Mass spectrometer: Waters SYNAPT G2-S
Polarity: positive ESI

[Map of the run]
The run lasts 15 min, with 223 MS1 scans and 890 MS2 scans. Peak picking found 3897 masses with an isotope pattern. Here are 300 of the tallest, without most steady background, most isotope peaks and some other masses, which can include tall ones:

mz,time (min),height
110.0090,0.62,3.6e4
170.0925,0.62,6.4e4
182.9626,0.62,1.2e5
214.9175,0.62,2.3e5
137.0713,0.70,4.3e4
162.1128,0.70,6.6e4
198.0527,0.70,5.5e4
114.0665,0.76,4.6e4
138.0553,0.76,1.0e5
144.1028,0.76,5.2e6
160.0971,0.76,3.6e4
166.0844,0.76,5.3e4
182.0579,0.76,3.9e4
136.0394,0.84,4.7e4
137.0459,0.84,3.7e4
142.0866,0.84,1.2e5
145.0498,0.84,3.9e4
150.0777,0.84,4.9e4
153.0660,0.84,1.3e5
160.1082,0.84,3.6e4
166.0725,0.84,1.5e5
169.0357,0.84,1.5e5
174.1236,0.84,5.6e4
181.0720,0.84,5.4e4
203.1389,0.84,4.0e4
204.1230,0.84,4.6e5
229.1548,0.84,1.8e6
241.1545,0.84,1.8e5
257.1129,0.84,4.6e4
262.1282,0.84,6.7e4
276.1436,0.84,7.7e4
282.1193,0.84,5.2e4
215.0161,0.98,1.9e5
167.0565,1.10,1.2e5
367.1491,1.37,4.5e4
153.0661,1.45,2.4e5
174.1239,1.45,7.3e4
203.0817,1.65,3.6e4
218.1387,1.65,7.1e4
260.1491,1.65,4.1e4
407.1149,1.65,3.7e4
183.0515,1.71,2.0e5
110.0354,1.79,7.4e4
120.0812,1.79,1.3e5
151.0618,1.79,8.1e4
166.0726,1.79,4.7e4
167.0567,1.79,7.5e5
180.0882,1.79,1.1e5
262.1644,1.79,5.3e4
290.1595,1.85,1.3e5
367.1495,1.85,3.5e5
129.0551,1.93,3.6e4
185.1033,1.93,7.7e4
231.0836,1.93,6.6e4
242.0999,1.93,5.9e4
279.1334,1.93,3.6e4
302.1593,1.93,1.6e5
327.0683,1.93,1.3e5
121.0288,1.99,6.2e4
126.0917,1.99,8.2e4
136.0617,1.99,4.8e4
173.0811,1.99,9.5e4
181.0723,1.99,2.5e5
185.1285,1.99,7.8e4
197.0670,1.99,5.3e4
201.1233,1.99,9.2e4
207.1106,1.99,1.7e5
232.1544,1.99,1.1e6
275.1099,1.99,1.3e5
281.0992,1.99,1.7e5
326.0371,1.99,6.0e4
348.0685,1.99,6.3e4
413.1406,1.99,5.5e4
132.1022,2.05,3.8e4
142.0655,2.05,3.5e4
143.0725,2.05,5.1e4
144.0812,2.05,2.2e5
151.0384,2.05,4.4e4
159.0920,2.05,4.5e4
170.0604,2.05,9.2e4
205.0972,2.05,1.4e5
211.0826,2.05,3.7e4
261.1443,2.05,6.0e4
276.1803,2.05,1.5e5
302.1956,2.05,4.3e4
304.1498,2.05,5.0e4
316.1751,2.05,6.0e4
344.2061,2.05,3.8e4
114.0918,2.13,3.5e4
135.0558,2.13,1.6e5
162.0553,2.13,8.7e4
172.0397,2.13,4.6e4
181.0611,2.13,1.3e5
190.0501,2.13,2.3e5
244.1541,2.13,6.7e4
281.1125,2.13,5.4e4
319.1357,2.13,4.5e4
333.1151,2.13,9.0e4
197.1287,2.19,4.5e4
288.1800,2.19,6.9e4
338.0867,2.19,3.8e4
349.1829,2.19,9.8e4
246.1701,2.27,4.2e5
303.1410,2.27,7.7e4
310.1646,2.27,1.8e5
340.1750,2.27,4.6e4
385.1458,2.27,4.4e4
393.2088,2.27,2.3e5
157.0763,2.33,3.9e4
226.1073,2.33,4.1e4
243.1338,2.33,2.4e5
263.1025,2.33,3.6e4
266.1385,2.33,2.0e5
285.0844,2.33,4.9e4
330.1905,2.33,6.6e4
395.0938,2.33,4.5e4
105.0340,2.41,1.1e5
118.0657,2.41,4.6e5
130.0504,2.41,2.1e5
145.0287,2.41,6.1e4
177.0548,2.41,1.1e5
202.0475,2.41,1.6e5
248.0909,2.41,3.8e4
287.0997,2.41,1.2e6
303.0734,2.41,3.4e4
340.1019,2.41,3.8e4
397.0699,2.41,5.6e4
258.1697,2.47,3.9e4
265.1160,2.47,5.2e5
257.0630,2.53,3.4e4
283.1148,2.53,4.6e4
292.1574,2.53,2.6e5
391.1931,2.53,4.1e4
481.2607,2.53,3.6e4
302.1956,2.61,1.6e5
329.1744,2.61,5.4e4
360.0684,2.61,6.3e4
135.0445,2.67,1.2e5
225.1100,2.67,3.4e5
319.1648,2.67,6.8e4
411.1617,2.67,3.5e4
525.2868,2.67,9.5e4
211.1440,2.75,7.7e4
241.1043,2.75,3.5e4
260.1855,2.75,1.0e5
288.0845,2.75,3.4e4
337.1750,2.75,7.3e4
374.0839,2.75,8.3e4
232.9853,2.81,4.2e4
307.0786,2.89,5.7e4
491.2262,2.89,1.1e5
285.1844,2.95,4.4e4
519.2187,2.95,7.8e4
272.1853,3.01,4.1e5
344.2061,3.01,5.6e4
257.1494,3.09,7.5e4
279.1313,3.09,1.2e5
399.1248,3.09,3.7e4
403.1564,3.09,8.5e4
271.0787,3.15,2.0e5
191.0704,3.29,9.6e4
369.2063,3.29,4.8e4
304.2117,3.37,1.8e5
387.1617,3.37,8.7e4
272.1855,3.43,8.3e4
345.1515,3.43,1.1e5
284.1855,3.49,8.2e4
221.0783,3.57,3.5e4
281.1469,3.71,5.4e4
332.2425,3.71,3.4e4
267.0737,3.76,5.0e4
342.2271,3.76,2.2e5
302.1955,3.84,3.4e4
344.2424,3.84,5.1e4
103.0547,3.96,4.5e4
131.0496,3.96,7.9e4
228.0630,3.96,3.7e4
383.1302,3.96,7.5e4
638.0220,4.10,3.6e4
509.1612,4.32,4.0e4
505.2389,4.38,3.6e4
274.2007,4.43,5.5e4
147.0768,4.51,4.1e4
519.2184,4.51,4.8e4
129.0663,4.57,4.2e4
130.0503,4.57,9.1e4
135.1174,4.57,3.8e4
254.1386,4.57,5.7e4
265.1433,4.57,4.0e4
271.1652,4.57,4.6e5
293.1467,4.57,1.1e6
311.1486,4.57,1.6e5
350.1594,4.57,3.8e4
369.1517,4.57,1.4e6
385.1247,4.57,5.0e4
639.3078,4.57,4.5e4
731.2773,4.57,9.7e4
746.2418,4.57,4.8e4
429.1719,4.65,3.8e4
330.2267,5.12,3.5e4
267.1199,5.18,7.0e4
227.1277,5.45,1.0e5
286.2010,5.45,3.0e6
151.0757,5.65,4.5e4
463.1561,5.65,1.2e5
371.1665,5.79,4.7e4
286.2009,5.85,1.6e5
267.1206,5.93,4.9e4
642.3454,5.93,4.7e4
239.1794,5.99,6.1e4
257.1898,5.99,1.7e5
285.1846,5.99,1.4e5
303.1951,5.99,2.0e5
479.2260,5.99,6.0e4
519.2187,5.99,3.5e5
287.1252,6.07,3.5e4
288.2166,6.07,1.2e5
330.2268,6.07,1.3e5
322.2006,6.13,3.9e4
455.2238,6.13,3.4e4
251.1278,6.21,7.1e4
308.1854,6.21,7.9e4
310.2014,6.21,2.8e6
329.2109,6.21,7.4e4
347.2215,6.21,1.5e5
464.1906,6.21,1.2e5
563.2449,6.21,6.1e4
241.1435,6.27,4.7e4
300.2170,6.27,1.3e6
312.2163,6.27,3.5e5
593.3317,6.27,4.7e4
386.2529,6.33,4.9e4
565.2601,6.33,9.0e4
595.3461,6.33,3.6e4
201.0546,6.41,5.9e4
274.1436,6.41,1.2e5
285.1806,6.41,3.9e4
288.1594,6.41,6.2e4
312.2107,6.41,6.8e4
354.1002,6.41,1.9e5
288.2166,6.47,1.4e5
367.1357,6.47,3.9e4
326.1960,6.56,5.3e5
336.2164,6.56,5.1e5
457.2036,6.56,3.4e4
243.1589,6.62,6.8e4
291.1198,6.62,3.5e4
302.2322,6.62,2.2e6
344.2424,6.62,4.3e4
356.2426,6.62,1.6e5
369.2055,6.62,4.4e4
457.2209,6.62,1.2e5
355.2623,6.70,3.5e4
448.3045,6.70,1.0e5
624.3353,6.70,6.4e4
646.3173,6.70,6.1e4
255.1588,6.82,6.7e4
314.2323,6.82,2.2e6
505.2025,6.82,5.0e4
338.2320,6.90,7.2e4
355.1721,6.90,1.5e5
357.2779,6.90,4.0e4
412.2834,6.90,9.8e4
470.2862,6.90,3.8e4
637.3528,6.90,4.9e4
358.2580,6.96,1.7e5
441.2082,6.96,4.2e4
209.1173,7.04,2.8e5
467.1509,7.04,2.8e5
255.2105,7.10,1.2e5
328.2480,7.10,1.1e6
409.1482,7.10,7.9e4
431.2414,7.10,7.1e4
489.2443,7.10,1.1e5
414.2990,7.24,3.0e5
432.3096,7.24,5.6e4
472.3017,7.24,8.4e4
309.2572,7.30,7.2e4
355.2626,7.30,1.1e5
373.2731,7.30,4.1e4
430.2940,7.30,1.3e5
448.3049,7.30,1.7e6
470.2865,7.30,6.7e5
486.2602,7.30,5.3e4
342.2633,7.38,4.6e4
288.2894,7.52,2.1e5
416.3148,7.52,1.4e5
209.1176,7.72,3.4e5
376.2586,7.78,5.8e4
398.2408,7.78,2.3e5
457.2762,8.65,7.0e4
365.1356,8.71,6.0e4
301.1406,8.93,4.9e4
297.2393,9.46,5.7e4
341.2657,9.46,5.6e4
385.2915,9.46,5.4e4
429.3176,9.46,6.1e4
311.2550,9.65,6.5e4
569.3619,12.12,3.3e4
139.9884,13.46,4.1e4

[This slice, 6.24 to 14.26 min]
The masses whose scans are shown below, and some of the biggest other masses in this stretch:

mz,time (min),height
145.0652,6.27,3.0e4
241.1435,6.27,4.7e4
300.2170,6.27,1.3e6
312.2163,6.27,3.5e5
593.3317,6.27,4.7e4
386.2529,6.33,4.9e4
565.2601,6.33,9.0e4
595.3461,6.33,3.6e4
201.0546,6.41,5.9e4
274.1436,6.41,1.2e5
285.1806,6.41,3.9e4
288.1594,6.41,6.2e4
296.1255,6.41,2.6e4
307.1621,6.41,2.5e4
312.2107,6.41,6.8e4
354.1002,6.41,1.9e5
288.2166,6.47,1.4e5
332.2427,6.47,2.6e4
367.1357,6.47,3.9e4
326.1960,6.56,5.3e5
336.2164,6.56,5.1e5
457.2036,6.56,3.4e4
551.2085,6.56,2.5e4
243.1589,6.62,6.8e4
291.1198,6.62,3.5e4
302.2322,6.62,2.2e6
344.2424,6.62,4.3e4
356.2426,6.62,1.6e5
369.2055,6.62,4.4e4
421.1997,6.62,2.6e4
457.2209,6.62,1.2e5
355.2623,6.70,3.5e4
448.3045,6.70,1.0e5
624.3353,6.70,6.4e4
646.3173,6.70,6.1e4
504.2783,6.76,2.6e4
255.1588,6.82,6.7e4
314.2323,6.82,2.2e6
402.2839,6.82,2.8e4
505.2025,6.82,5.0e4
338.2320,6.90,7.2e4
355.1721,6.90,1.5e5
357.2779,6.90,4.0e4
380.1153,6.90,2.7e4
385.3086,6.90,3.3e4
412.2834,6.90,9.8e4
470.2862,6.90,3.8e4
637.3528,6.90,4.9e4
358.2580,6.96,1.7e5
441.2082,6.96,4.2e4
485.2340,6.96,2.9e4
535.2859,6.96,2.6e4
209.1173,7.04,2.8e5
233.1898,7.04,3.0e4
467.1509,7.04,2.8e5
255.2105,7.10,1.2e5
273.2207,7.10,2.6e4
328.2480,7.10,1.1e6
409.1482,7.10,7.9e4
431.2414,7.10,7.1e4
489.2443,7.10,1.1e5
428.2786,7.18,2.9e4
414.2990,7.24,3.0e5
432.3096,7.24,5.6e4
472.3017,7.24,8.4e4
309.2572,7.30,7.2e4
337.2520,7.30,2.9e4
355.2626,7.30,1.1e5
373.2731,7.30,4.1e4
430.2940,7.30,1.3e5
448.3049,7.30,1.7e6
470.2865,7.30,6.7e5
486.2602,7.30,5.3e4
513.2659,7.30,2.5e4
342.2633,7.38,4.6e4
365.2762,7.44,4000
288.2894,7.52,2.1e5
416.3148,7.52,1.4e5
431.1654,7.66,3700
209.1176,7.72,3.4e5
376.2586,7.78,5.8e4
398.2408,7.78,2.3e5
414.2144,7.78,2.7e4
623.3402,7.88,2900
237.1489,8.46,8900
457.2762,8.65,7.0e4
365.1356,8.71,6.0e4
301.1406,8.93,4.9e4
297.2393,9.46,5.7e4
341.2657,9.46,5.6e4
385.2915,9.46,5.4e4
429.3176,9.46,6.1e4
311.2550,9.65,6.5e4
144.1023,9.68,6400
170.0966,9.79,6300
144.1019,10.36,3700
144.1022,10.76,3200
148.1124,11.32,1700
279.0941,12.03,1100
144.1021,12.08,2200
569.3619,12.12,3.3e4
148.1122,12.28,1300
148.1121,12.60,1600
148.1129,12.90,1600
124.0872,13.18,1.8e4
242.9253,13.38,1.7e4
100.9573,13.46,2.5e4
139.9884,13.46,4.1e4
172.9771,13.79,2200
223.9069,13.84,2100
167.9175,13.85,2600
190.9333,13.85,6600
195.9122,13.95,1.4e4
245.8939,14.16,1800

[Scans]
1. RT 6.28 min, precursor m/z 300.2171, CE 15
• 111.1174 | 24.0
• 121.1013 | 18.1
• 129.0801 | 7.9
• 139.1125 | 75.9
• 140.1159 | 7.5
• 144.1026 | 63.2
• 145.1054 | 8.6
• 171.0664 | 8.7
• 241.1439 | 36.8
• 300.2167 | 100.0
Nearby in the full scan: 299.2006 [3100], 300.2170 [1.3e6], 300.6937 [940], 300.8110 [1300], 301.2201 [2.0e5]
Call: Ion formula C16H30NO4+; adduct and structure open. Likely class: Fatty Acyls.
Annotated peaks:
  300.2167 precursor
  241.1439 C13H21O4+ (loss of C3H9N)
  171.0664 C8H11O4+
  144.1026 C7H14NO2+
  139.1125 C9H15O+
  121.1013 C9H13+
  111.1174 C8H15+

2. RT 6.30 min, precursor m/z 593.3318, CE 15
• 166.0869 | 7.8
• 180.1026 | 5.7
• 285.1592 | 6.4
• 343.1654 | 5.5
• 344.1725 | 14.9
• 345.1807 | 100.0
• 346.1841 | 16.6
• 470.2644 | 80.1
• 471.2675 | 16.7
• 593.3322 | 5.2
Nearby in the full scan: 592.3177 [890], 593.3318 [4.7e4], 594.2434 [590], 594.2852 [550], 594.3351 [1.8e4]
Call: C33H45N4O6+; most likely C33H44N4O6 as [M+H]+. No structure assigned. Likely class: Tetrapyrroles and derivatives.
Annotated peaks:
  593.3322 precursor
  470.2644 C26H36N3O5+
  345.1807 C19H25N2O4+
  343.1654 C19H23N2O4+
  285.1592 C17H21N2O2+
  180.1026 C10H14NO2+
  166.0869 C9H12NO2+
Ranked candidates for C33H44N4O6 [M+H]+:
  Urobilinogen, CCC1=C(C)C(Cc2[nH]c(Cc3[nH]c(CC4NC(=O)C(C)=C4CC)c(C)c3CCC(=O)O)c(CCC(=O)O)c2C)NC1=O: 49%
  CCC1=C(C)C(Cc2[nH]c(Cc3[nH]c(CC4NC(=O)C(CC)=C4C)c(C)c3CCC(=O)O)c(CCC(=O)O)c2C)NC1=O: 3%
  CCC=C(C)C(Cc1[nH]c(C=C2N=C(CC3NC(=O)C(C)=C3CC)C(C)=C2CCC(=O)O)c(CCC(=O)O)c1C)NC=O: 3%
  other: 45%

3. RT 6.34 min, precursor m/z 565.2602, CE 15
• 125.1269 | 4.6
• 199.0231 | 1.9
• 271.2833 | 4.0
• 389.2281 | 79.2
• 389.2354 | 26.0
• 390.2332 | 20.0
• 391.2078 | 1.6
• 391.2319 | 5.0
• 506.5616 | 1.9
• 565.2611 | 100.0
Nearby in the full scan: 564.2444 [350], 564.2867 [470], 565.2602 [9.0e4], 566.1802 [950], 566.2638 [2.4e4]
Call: C27H42NaO11+; most likely C27H42O11 as [M+Na]+. No structure assigned. Likely class: Steroids and steroid derivatives.
Annotated peaks:
  565.2611 precursor
  389.2354 C23H33O5+
  389.2281 C21H34NaO5+
Ranked candidates for C27H42O11 [M+Na]+:
  Cortolone-3-glucuronide, CC12CC(OC3OC(C(=O)O)C(O)C(O)C3O)CCC1CCC1C2C(=O)CC2(C)C1CCC2(O)C(O)CO: 21%
  CC12CCC(O)CC1CCC1C2C(O)CC2(C)C1CCC2(O)C(=O)COC1OC(C(=O)O)C(O)C(O)C1O: 11%
  CC12CCC(OC3OC(C(=O)O)C(O)C(O)C3O)CC1CCC1C2C(O)CC2(C)C1CCC2(O)C(=O)CO: 8%
  CC12CC(=O)C(OC3OC(C(=O)O)C(O)C(O)C3O)CC1CCC1C2C(O)CC2(C)C1CCC2(O)CCO: 5%
  other: 55%

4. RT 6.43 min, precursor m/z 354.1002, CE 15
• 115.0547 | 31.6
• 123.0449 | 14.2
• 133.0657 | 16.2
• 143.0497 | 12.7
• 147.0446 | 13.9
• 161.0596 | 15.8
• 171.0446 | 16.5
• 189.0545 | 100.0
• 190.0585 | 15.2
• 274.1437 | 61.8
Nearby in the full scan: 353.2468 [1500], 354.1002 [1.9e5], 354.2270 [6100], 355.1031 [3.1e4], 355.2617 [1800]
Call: C16H20NO6S+; most likely C16H19NO6S as [M+H]+. No structure assigned.
Annotated peaks:
  274.1437 C16H20NO3+ (loss of SO3)
  189.0545 C11H9O3+
  171.0446 C11H7O2+
  161.0596 C10H9O2+
  147.0446 C9H7O2+
  143.0497 C10H7O+
  133.0657 C9H9O+
  123.0449 C7H7O2+
  115.0547 C9H7+
Ranked candidates for C16H19NO6S [M+H]+:
  O=C(C=CC=Cc1ccc(O)c(OS(=O)(=O)O)c1)N1CCCCC1 (in silico): 8%
  O=C(C=CC=Cc1ccc(OS(=O)(=O)O)c(O)c1)N1CCCCC1 (in silico): 7%
  other: 85%

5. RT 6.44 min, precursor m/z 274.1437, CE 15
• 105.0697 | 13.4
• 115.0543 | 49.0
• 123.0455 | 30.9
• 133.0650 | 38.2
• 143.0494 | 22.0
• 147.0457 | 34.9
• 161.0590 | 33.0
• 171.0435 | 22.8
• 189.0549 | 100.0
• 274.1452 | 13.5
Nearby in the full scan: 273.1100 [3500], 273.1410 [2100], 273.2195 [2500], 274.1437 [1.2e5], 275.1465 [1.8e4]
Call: Appears at about the same time as scan 4, whose fragments include this mass, so it may be a piece broken off in the ion source. From this scan alone: Ion formula C16H20NO3+; adduct and structure open.
Annotated peaks:
  274.1452 precursor
  189.0549 C11H9O3+ (loss of C5H11N)
  171.0435 C11H7O2+
  161.0590 C10H9O2+
  143.0494 C10H7O+
  133.0650 C9H9O+
  123.0455 C7H7O2+
  115.0543 C9H7+
  105.0697 C8H9+

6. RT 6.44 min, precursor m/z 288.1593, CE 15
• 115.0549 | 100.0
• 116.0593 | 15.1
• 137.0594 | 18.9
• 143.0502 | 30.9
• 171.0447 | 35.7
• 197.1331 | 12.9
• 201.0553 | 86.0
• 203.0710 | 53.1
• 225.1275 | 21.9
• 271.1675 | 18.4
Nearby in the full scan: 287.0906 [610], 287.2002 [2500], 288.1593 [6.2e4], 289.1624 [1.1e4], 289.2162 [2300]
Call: Ion formula C17H22NO3+; adduct and structure open.
Annotated peaks:
  225.1275 C16H17O+ (loss of CH5NO2)
  203.0710 C12H11O3+ (loss of C5H11N)
  201.0553 C12H9O3+ (loss of C5H13N)
  197.1331 C15H17+ (loss of C2H5NO3)
  171.0447 C11H7O2+
  143.0502 C10H7O+
  137.0594 C8H9O2+
  115.0549 C9H7+

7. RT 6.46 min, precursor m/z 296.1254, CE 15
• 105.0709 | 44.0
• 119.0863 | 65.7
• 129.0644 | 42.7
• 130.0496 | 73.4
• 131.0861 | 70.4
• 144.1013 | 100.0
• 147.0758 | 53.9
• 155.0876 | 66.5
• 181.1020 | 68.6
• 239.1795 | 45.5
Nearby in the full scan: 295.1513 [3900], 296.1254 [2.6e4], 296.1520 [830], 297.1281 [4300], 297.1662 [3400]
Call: Tentatively O=C(C=CC=Cc1ccc(O)c(O)c1)N1CCCCC1 (C16H19NO3, [M+Na]+). This ion alone may not settle the call.
Annotated peaks:
  181.1020 C14H13+
  144.1013 C7H14NO2+
  131.0861 C10H11+
  130.0496 C5H8NO3+
  119.0863 C9H11+
  105.0709 C8H9+

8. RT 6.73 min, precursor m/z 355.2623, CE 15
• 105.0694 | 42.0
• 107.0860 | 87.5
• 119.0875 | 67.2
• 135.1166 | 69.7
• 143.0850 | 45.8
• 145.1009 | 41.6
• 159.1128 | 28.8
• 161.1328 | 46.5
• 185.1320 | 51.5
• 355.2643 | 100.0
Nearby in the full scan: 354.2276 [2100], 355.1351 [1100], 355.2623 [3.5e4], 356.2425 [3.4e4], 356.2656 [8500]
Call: Ion formula C24H35O2+; adduct and structure open. Likely class: Steroids and steroid derivatives. Possibly formed in the source.
Annotated peaks:
  355.2643 precursor
  185.1320 C14H17+
  161.1328 C12H17+
  145.1009 C11H13+
  143.0850 C11H11+
  135.1166 C10H15+
  107.0860 C8H11+
  105.0694 C8H9+

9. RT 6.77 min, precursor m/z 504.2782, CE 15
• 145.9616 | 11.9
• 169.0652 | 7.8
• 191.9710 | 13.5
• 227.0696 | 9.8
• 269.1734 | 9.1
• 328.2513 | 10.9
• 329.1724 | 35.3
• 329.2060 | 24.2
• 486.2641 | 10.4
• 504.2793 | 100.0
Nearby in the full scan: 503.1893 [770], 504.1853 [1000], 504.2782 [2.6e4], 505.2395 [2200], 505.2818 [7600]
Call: No confident match or formula.

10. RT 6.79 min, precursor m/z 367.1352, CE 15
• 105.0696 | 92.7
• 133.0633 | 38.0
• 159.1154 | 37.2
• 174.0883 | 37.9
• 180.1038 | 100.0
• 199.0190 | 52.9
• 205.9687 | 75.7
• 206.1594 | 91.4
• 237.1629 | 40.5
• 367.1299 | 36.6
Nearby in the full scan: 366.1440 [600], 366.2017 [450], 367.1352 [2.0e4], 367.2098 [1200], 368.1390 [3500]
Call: Unknown.

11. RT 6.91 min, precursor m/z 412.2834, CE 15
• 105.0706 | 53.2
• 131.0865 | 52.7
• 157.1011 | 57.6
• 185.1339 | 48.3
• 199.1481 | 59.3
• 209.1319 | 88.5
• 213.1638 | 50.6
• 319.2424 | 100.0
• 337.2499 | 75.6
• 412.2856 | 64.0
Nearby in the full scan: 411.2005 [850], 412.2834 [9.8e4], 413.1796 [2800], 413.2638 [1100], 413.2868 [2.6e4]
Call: Ion formula C26H38NO3+; adduct and structure open. Likely class: Steroids and steroid derivatives.
Annotated peaks:
  412.2856 precursor
  337.2499 C24H33O+ (loss of C2H5NO2)
  319.2424 C24H31+ (loss of C2H7NO3)
  213.1638 C16H21+
  209.1319 C16H17+
  199.1481 C15H19+
  185.1339 C14H17+
  157.1011 C12H13+
  131.0865 C10H11+
  105.0706 C8H9+

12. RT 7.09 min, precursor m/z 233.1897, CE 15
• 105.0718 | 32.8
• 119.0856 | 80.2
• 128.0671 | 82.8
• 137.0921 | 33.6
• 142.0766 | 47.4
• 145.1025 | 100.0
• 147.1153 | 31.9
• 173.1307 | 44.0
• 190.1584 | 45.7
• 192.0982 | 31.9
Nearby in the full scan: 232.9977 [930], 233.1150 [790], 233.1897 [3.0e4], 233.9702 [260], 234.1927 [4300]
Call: Best ion formula, uncertain: C16H25O+. Much of the strong signal is not assigned to this ion.

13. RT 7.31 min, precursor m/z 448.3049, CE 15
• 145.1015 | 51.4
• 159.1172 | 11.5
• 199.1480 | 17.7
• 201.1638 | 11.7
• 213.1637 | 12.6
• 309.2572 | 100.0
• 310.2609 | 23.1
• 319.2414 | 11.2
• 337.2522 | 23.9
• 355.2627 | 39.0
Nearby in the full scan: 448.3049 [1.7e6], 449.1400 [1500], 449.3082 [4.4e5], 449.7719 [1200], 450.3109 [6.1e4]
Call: Ion formula C26H42NO5+; adduct and structure open. Likely class: Steroids and steroid derivatives.
Annotated peaks:
  355.2627 C24H35O2+ (loss of C2H7NO3)
  337.2522 C24H33O+
  319.2414 C24H31+
  309.2572 C23H33+
  213.1637 C16H21+
  201.1638 C15H21+
  199.1480 C15H19+
  159.1172 C12H15+
  145.1015 C11H13+

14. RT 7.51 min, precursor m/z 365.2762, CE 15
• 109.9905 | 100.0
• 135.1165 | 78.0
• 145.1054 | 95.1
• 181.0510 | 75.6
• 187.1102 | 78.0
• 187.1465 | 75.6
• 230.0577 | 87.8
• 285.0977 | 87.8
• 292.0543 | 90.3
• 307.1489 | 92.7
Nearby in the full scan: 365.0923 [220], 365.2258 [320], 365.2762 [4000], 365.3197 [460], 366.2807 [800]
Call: Best ion formula, uncertain: C19H38N2NaO3+. This ion alone may not settle the call. Much of the strong signal is not assigned to this ion.

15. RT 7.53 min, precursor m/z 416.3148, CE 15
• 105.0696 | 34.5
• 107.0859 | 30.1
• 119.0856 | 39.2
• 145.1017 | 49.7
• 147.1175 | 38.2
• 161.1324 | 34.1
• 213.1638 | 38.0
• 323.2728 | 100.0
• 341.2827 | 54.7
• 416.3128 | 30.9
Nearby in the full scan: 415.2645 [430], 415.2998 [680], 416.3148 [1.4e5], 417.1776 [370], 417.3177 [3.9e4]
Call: Ion formula C26H42NO3+; adduct and structure open. Likely class: Steroids and steroid derivatives.
Annotated peaks:
  416.3128 precursor
  341.2827 C24H37O+ (loss of C2H5NO2)
  323.2728 C24H35+ (loss of C2H7NO3)
  213.1638 C16H21+
  161.1324 C12H17+
  147.1175 C11H15+
  145.1017 C11H13+
  119.0856 C9H11+
  107.0859 C8H11+
  105.0696 C8H9+

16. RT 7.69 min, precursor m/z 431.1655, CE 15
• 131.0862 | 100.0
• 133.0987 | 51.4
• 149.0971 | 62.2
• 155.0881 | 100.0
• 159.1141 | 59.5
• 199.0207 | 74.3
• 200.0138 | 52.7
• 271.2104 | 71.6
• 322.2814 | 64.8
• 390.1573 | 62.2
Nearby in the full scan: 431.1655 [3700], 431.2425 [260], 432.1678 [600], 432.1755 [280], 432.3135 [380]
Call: By mass alone: 149.0971 C10H13O+, 131.0862 C10H11+.

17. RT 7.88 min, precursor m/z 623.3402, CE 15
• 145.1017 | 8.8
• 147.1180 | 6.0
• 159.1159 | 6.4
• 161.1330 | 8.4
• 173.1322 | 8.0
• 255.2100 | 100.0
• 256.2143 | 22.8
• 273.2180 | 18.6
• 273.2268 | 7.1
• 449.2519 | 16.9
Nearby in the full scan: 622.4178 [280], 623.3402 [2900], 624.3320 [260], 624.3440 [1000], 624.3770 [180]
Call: C33H51O11+; most likely C33H50O11 as [M+H]+. No structure assigned. Likely class: Steroids and steroid derivatives.
Annotated peaks:
  449.2519 C25H37O7+
  255.2100 C19H27+
  173.1322 C13H17+
  161.1330 C12H17+
  159.1159 C12H15+
  147.1180 C11H15+
  145.1017 C11H13+
Ranked candidates for C33H50O11 [M+H]+:
  CC1C2C(CC3C4CCC5CC(OC6OC(C(=O)O)C(O)C(O)C6O)CCC5(C)C4CCC32C)OC12CCC(C(=O)O)CO2 (in silico): 14%
  other: 86%

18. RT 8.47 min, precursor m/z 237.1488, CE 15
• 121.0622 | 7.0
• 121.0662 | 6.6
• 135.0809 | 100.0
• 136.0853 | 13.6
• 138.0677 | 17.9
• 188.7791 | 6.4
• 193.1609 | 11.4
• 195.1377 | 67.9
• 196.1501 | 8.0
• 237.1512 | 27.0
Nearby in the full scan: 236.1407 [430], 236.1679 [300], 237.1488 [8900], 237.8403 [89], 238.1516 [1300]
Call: Ion formula C14H21O3+; adduct and structure open.
Annotated peaks:
  237.1512 precursor
  195.1377 C12H19O2+ (loss of C2H2O)
  135.0809 C9H11O+
  121.0662 C8H9O+
Ranked candidates for C14H20O3 [M+H]+:
  (5-methoxy-2,3-dimethyl-6-propylphenyl) acetate, CCCc1c(OC)cc(C)c(C)c1OC(C)=O: 9%
  Terrefuranone, CCC=CC=CC1(C)OC(CC(C)O)=CC1=O: 3%
  other: 88%

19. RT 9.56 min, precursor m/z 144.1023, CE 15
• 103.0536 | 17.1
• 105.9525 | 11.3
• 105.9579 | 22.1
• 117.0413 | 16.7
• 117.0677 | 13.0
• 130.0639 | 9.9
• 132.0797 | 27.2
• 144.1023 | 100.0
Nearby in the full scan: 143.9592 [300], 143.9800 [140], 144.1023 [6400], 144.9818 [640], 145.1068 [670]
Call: Best ion formula, uncertain: C7H14NO2+. Much of the strong signal is not assigned to this ion.

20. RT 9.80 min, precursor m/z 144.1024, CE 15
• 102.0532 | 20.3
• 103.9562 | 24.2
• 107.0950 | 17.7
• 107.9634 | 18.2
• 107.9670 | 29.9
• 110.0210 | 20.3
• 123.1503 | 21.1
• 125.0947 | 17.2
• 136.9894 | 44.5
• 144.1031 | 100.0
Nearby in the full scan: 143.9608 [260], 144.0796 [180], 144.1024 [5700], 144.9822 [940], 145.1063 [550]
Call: Best ion formula, uncertain: C7H14NO2+. A better scan would help confirm this. Much of the strong signal is not assigned to this ion.

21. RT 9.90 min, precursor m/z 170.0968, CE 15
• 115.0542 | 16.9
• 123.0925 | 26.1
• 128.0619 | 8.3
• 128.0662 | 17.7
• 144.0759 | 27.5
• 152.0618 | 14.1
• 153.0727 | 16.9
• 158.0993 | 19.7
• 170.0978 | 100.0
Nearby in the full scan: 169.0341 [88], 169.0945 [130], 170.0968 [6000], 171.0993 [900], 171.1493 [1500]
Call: Ion formula C12H12N+; adduct and structure open.

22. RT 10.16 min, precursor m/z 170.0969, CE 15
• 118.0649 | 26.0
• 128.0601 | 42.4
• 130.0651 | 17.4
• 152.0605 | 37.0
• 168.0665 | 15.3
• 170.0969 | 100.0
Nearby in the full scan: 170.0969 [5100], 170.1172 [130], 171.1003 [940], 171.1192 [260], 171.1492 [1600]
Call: Ion formula C12H12N+; adduct and structure open.

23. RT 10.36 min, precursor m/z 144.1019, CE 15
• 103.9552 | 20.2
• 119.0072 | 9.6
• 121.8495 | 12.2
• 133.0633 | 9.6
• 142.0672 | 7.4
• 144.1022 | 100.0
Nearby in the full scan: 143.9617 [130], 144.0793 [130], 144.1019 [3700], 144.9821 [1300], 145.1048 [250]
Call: Best ion formula, uncertain: C7H14NO2+.

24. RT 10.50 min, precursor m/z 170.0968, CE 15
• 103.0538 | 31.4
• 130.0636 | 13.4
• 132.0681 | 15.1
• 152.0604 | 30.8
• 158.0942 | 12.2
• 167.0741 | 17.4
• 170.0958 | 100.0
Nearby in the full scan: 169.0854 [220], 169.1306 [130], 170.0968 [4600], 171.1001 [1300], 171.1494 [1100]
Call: Best ion formula, uncertain: C12H12N+.

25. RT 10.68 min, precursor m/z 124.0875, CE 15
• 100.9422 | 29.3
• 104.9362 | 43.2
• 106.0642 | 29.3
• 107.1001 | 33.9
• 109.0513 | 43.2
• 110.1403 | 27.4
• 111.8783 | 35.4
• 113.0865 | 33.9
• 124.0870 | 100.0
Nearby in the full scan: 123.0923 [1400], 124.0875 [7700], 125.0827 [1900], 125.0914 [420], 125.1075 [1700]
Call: Best ion formula, uncertain: C6H10N3+. A better scan would help confirm this. Much of the strong signal is not assigned to this ion.

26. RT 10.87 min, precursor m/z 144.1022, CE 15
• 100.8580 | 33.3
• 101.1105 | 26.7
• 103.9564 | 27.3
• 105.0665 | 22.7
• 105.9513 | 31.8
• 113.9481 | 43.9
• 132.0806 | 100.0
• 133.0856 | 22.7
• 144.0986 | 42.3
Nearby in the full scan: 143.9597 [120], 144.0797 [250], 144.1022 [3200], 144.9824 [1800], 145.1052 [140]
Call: Best ion formula, uncertain: C7H14NO2+. Much of the strong signal is not assigned to this ion.

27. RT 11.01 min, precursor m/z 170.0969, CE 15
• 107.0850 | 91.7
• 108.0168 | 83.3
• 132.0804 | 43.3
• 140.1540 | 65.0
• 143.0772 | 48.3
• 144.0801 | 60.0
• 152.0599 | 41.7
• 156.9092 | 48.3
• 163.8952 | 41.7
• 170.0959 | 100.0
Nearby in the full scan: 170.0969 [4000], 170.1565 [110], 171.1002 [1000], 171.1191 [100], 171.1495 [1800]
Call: Ion formula C12H12N+; adduct and structure open. A better scan would help confirm this. Much of the strong signal is not assigned to this ion.

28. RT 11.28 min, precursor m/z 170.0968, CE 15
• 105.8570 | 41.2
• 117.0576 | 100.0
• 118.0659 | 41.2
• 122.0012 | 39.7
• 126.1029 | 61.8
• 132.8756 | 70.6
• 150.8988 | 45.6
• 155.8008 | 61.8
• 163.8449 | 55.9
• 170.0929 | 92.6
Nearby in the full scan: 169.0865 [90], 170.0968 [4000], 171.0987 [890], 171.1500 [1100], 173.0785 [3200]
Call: By mass alone: 118.0659 C8H8N+.

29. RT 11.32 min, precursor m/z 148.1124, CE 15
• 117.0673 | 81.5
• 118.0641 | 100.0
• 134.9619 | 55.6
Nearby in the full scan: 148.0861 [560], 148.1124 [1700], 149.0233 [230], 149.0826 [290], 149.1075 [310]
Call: Best ion formula, uncertain: C10H14N+.

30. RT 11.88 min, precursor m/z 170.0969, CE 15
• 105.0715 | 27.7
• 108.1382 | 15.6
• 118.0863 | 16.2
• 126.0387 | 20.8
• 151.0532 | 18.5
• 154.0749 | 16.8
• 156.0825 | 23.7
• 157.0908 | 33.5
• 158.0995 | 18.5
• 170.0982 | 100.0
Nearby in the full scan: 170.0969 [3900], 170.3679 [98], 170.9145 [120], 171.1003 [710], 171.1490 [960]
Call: Best ion formula, uncertain: C12H12N+. A better scan would help confirm this. Much of the strong signal is not assigned to this ion.

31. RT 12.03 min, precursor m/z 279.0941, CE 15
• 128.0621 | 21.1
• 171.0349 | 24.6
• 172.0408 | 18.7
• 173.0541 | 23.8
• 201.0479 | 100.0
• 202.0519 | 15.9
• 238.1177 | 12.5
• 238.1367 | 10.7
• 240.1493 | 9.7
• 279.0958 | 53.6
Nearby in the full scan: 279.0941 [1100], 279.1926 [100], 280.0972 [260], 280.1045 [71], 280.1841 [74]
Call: C18H15OP, seen as [M+H]+; assigned to Triphenylphosphine oxide, O=P(c1ccccc1)(c1ccccc1)c1ccccc1. Likely class: Benzene and substituted derivatives.
Annotated peaks:
  279.0958 precursor
  201.0479 C12H10OP+ (loss of C6H6)
Ranked candidates for C18H15OP [M+H]+:
  Triphenylphosphine oxide, O=P(c1ccccc1)(c1ccccc1)c1ccccc1: 100%
  other: 0%

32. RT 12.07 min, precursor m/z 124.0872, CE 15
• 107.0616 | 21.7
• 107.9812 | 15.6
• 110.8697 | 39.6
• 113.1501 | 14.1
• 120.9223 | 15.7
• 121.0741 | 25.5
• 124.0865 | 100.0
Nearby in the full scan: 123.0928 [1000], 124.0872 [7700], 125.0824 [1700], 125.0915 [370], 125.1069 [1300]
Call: Ion formula C6H10N3+; adduct and structure open. A better scan would help confirm this.

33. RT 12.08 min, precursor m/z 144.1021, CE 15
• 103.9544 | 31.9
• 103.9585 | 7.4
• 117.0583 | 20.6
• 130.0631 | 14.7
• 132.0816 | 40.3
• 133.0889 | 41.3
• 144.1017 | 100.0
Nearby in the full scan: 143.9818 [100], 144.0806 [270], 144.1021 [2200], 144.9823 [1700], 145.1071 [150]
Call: Best ion formula, uncertain: C7H14NO2+. Much of the strong signal is not assigned to this ion.

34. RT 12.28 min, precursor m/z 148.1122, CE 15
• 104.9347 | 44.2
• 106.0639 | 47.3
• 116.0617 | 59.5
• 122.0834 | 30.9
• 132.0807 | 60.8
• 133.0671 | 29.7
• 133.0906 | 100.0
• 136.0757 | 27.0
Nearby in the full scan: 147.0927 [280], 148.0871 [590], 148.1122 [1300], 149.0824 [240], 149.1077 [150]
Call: Best ion formula, uncertain: C10H14N+. The spectrum may be mixed.

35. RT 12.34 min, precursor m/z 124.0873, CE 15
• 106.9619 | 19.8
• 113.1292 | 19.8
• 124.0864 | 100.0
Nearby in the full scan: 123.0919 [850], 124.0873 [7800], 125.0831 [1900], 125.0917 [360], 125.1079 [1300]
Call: Best ion formula, uncertain: C6H10N3+. A better scan would help confirm this.

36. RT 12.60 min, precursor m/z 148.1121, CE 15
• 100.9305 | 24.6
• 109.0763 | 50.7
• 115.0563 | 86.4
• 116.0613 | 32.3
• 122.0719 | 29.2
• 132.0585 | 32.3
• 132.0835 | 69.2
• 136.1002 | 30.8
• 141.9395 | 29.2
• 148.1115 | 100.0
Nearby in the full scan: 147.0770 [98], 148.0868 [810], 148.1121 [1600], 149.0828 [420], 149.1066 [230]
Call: Best ion formula, uncertain: C10H14N+. Much of the strong signal is not assigned to this ion. The spectrum may be mixed.

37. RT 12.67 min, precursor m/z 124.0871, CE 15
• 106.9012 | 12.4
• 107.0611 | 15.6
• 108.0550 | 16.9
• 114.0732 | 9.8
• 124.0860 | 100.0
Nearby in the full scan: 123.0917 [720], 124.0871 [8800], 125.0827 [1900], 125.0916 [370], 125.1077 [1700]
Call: C6H10N3+; most likely C6H9N3 as [M+H]+. No structure assigned.
Annotated peaks:
  124.0860 precursor
  108.0550 C5H6N3+ (loss of CH4)
  107.0611 C6H7N2+ (loss of NH3)
Ranked candidates for C6H9N3 [M+H]+:
  benzene-1,3,5-triamine, Nc1cc(N)cc(N)c1: 25%
  benzene-1,2,4-triamine, Nc1ccc(N)c(N)c1: 10%
  2-amino-4,6-dimethylpyrimidine, Cc1cc(C)nc(N)n1: 10%
  other: 55%

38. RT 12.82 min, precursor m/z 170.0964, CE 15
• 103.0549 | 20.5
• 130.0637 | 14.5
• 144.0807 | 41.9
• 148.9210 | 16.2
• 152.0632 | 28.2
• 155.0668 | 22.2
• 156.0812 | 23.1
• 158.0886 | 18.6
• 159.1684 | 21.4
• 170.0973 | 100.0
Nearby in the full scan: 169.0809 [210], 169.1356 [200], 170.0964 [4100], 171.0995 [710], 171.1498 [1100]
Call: Best ion formula, uncertain: C12H12N+.
Annotated peaks:
  170.0973 precursor
  156.0812 C11H10N+ (loss of CH2)
  144.0807 C10H10N+ (loss of C2H2)
  103.0549 C8H7+ (loss of C4H5N)

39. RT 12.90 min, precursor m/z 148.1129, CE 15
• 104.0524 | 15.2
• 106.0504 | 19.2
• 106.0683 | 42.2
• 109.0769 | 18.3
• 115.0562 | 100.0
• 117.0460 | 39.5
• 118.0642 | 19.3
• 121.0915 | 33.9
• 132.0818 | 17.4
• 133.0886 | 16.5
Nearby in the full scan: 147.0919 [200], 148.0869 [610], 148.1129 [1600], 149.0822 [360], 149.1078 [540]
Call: Best ion formula, uncertain: C10H14N+. Much of the strong signal is not assigned to this ion. The spectrum may be mixed.

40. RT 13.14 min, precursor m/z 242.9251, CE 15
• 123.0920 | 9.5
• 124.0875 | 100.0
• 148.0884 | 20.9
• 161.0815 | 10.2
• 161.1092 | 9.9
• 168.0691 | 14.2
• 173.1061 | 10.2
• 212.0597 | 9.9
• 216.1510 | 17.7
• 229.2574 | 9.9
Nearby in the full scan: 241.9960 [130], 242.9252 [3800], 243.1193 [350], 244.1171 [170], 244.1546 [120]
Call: Unknown.

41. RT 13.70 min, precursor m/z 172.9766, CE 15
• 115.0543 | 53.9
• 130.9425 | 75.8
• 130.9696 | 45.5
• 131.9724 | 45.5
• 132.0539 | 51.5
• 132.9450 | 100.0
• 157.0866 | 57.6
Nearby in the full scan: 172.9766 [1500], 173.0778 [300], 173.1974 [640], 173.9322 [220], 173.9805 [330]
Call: Likely inorganic or metal-containing ion. A better scan would help confirm this. The spectrum may be mixed.

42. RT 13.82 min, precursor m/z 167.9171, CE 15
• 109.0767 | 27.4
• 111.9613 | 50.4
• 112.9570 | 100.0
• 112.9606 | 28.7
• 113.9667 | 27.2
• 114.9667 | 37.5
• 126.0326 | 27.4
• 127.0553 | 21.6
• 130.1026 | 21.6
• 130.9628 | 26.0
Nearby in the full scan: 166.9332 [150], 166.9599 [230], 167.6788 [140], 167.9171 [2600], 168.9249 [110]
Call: Unassigned.

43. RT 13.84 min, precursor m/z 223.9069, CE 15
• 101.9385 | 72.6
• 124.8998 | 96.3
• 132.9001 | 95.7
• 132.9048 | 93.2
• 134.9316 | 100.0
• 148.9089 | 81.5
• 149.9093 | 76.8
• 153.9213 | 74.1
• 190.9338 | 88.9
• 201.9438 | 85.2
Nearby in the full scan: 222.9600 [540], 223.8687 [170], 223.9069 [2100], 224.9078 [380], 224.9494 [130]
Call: Likely inorganic or metal-containing ion. A better scan would help confirm this.

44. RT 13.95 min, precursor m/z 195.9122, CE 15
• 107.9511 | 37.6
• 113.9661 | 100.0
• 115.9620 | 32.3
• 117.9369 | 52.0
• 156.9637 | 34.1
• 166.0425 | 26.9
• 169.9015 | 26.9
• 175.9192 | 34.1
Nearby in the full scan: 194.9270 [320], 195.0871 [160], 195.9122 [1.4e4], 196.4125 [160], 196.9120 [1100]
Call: Likely inorganic or metal-containing ion. A better scan would help confirm this.

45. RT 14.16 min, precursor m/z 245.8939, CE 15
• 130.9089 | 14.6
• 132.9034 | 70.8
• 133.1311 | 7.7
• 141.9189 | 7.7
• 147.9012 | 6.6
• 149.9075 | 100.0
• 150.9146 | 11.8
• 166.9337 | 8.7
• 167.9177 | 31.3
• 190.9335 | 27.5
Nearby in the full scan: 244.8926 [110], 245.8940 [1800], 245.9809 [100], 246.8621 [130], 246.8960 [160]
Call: Likely inorganic or metal-containing ion.

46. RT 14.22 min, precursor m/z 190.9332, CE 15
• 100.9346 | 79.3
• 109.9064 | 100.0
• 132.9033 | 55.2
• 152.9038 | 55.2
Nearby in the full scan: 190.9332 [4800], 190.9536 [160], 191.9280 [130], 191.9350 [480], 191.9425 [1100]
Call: Likely inorganic or metal-containing ion. A better scan would help confirm this.

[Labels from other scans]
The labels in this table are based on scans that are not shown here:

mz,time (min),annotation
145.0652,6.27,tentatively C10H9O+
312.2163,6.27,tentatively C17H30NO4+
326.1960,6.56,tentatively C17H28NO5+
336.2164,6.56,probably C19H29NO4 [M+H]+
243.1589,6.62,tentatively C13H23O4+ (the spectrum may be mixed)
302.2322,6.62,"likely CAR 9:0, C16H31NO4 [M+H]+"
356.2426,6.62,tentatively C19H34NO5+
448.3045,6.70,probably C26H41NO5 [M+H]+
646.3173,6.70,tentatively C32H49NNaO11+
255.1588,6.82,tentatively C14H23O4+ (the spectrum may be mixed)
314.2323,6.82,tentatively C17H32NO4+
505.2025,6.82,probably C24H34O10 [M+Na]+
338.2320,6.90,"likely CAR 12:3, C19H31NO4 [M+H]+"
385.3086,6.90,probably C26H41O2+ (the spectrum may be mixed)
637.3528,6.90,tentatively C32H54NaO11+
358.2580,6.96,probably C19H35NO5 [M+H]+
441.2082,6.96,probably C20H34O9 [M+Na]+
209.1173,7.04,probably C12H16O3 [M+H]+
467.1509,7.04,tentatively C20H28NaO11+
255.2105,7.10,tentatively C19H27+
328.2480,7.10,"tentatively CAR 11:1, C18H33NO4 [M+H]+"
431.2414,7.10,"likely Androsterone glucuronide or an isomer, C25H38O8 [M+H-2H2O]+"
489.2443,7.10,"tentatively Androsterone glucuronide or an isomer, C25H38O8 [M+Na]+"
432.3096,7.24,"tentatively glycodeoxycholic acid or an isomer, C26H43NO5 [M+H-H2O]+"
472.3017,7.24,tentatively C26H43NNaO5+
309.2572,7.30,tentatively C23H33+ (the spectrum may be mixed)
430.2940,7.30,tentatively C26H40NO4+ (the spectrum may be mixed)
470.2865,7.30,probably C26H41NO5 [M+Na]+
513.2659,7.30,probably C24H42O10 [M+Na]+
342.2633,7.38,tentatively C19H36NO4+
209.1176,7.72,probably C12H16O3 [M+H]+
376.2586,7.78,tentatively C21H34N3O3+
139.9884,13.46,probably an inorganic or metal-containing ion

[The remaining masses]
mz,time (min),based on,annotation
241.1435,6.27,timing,probably an in-source fragment of the molecule that gives 300.2170 (C16H30NO4+)
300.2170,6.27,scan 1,C16H30NO4+
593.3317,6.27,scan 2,probably C33H44N4O6 [M+H]+
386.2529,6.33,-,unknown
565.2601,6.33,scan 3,probably C27H42O11 [M+Na]+
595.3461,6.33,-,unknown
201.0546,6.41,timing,probably an in-source fragment of the molecule that gives 288.1594 (C17H22NO3+)
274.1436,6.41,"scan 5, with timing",probably [M+H]+ of the molecule that gives 296.1255 (tentatively O=C(C=CC=Cc1ccc(O)c(O)c1)N1CCCCC1)
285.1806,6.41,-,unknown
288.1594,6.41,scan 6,C17H22NO3+
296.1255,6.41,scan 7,"tentatively O=C(C=CC=Cc1ccc(O)c(O)c1)N1CCCCC1, C16H19NO3 [M+Na]+"
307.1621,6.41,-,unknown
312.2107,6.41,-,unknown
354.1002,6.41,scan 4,probably C16H19NO6S [M+H]+
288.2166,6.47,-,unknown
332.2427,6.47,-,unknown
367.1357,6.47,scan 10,unknown
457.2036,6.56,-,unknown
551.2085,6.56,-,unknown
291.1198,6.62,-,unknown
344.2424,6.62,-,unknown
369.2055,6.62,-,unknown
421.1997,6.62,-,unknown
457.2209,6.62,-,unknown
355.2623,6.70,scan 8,C24H35O2+
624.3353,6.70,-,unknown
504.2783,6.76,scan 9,unknown
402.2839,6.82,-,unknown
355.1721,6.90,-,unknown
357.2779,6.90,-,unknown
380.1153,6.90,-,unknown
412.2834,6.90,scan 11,C26H38NO3+
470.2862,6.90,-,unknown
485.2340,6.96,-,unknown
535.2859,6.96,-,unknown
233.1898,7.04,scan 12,tentatively C16H25O+ (the spectrum may be mixed)
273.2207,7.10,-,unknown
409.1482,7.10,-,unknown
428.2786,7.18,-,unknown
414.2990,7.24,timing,probably [M+H-2H2O]+ of the molecule that gives 432.3096 (tentatively glycodeoxycholic acid or an isomer)
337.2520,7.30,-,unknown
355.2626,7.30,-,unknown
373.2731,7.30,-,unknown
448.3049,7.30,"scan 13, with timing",probably [M+H]+ of the molecule that gives 470.2865 (C26H41NO5)
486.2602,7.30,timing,probably [M+K]+ of the molecule that gives 470.2865 (C26H41NO5)
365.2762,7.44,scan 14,tentatively C19H38N2NaO3+ (the spectrum may be mixed)
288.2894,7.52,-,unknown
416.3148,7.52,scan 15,C26H42NO3+
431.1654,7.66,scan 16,unknown
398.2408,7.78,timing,probably [M+Na]+ of the molecule that gives 376.2586 (tentatively C21H33N3O3)
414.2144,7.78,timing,probably [M+K]+ of the molecule that gives 376.2586 (tentatively C21H33N3O3)
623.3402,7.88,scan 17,probably C33H50O11 [M+H]+
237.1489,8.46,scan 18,C14H21O3+
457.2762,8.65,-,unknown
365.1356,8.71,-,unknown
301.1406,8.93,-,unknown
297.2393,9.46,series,"probably a PEG-type polymer or detergent, one of a series 44.026 Da apart in neutral mass"
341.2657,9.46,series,"probably a PEG-type polymer or detergent, one of a series 44.026 Da apart in neutral mass"
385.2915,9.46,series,"probably a PEG-type polymer or detergent, one of a series 44.026 Da apart in neutral mass"
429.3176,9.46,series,"probably a PEG-type polymer or detergent, one of a series 44.026 Da apart in neutral mass"
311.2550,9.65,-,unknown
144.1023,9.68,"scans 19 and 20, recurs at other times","tentatively C7H14NO2+ (the spectrum may be mixed) (perhaps background, or a peak's tail)"
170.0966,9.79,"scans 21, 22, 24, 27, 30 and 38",probably C12H12N+
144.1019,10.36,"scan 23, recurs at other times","tentatively C7H14NO2+ (perhaps background, or a peak's tail)"
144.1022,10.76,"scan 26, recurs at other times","tentatively C7H14NO2+ (the spectrum may be mixed) (perhaps background, or a peak's tail)"
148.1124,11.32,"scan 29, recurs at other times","tentatively C10H14N+ (perhaps background, or a peak's tail)"
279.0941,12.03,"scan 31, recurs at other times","Triphenylphosphine oxide, C18H15OP [M+H]+, usually a lab contaminant (perhaps background, or a peak's tail)"
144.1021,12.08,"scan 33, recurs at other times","tentatively C7H14NO2+ (the spectrum may be mixed) (perhaps background, or a peak's tail)"
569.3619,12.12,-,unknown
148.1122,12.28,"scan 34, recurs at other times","tentatively C10H14N+ (the spectrum may be mixed) (perhaps background, or a peak's tail)"
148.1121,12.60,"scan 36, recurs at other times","tentatively C10H14N+ (the spectrum may be mixed) (perhaps background, or a peak's tail)"
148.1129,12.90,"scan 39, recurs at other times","tentatively C10H14N+ (the spectrum may be mixed) (perhaps background, or a peak's tail)"
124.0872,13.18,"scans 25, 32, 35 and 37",probably C6H9N3 [M+H]+
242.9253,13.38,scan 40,unknown
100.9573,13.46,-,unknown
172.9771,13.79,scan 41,probably an inorganic or metal-containing ion
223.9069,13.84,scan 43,probably an inorganic or metal-containing ion
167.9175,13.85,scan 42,unknown
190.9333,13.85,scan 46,probably an inorganic or metal-containing ion
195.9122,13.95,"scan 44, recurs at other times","probably an inorganic or metal-containing ion (perhaps background, or a peak's tail)"
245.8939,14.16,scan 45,probably an inorganic or metal-containing ion

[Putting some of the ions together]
- At 6.41 min, 2 masses probably come from one molecule, tentatively O=C(C=CC=Cc1ccc(O)c(O)c1)N1CCCCC1 (C16H19NO3): 296.1255 [M+Na]+ and 274.1436 [M+H]+.
- At 7.24 min, 2 masses probably come from one molecule, tentatively glycodeoxycholic acid or an isomer (C26H43NO5): 432.3096 [M+H-H2O]+ and 414.2990 [M+H-2H2O]+.
- At 7.30 min, 3 masses probably come from one molecule, C26H41NO5: 470.2865 [M+Na]+, 448.3049 [M+H]+ and 486.2602 [M+K]+.
- At 7.78 min, 3 masses probably come from one molecule, C21H33N3O3: 376.2586 [M+H]+, 398.2408 [M+Na]+ and 414.2144 [M+K]+.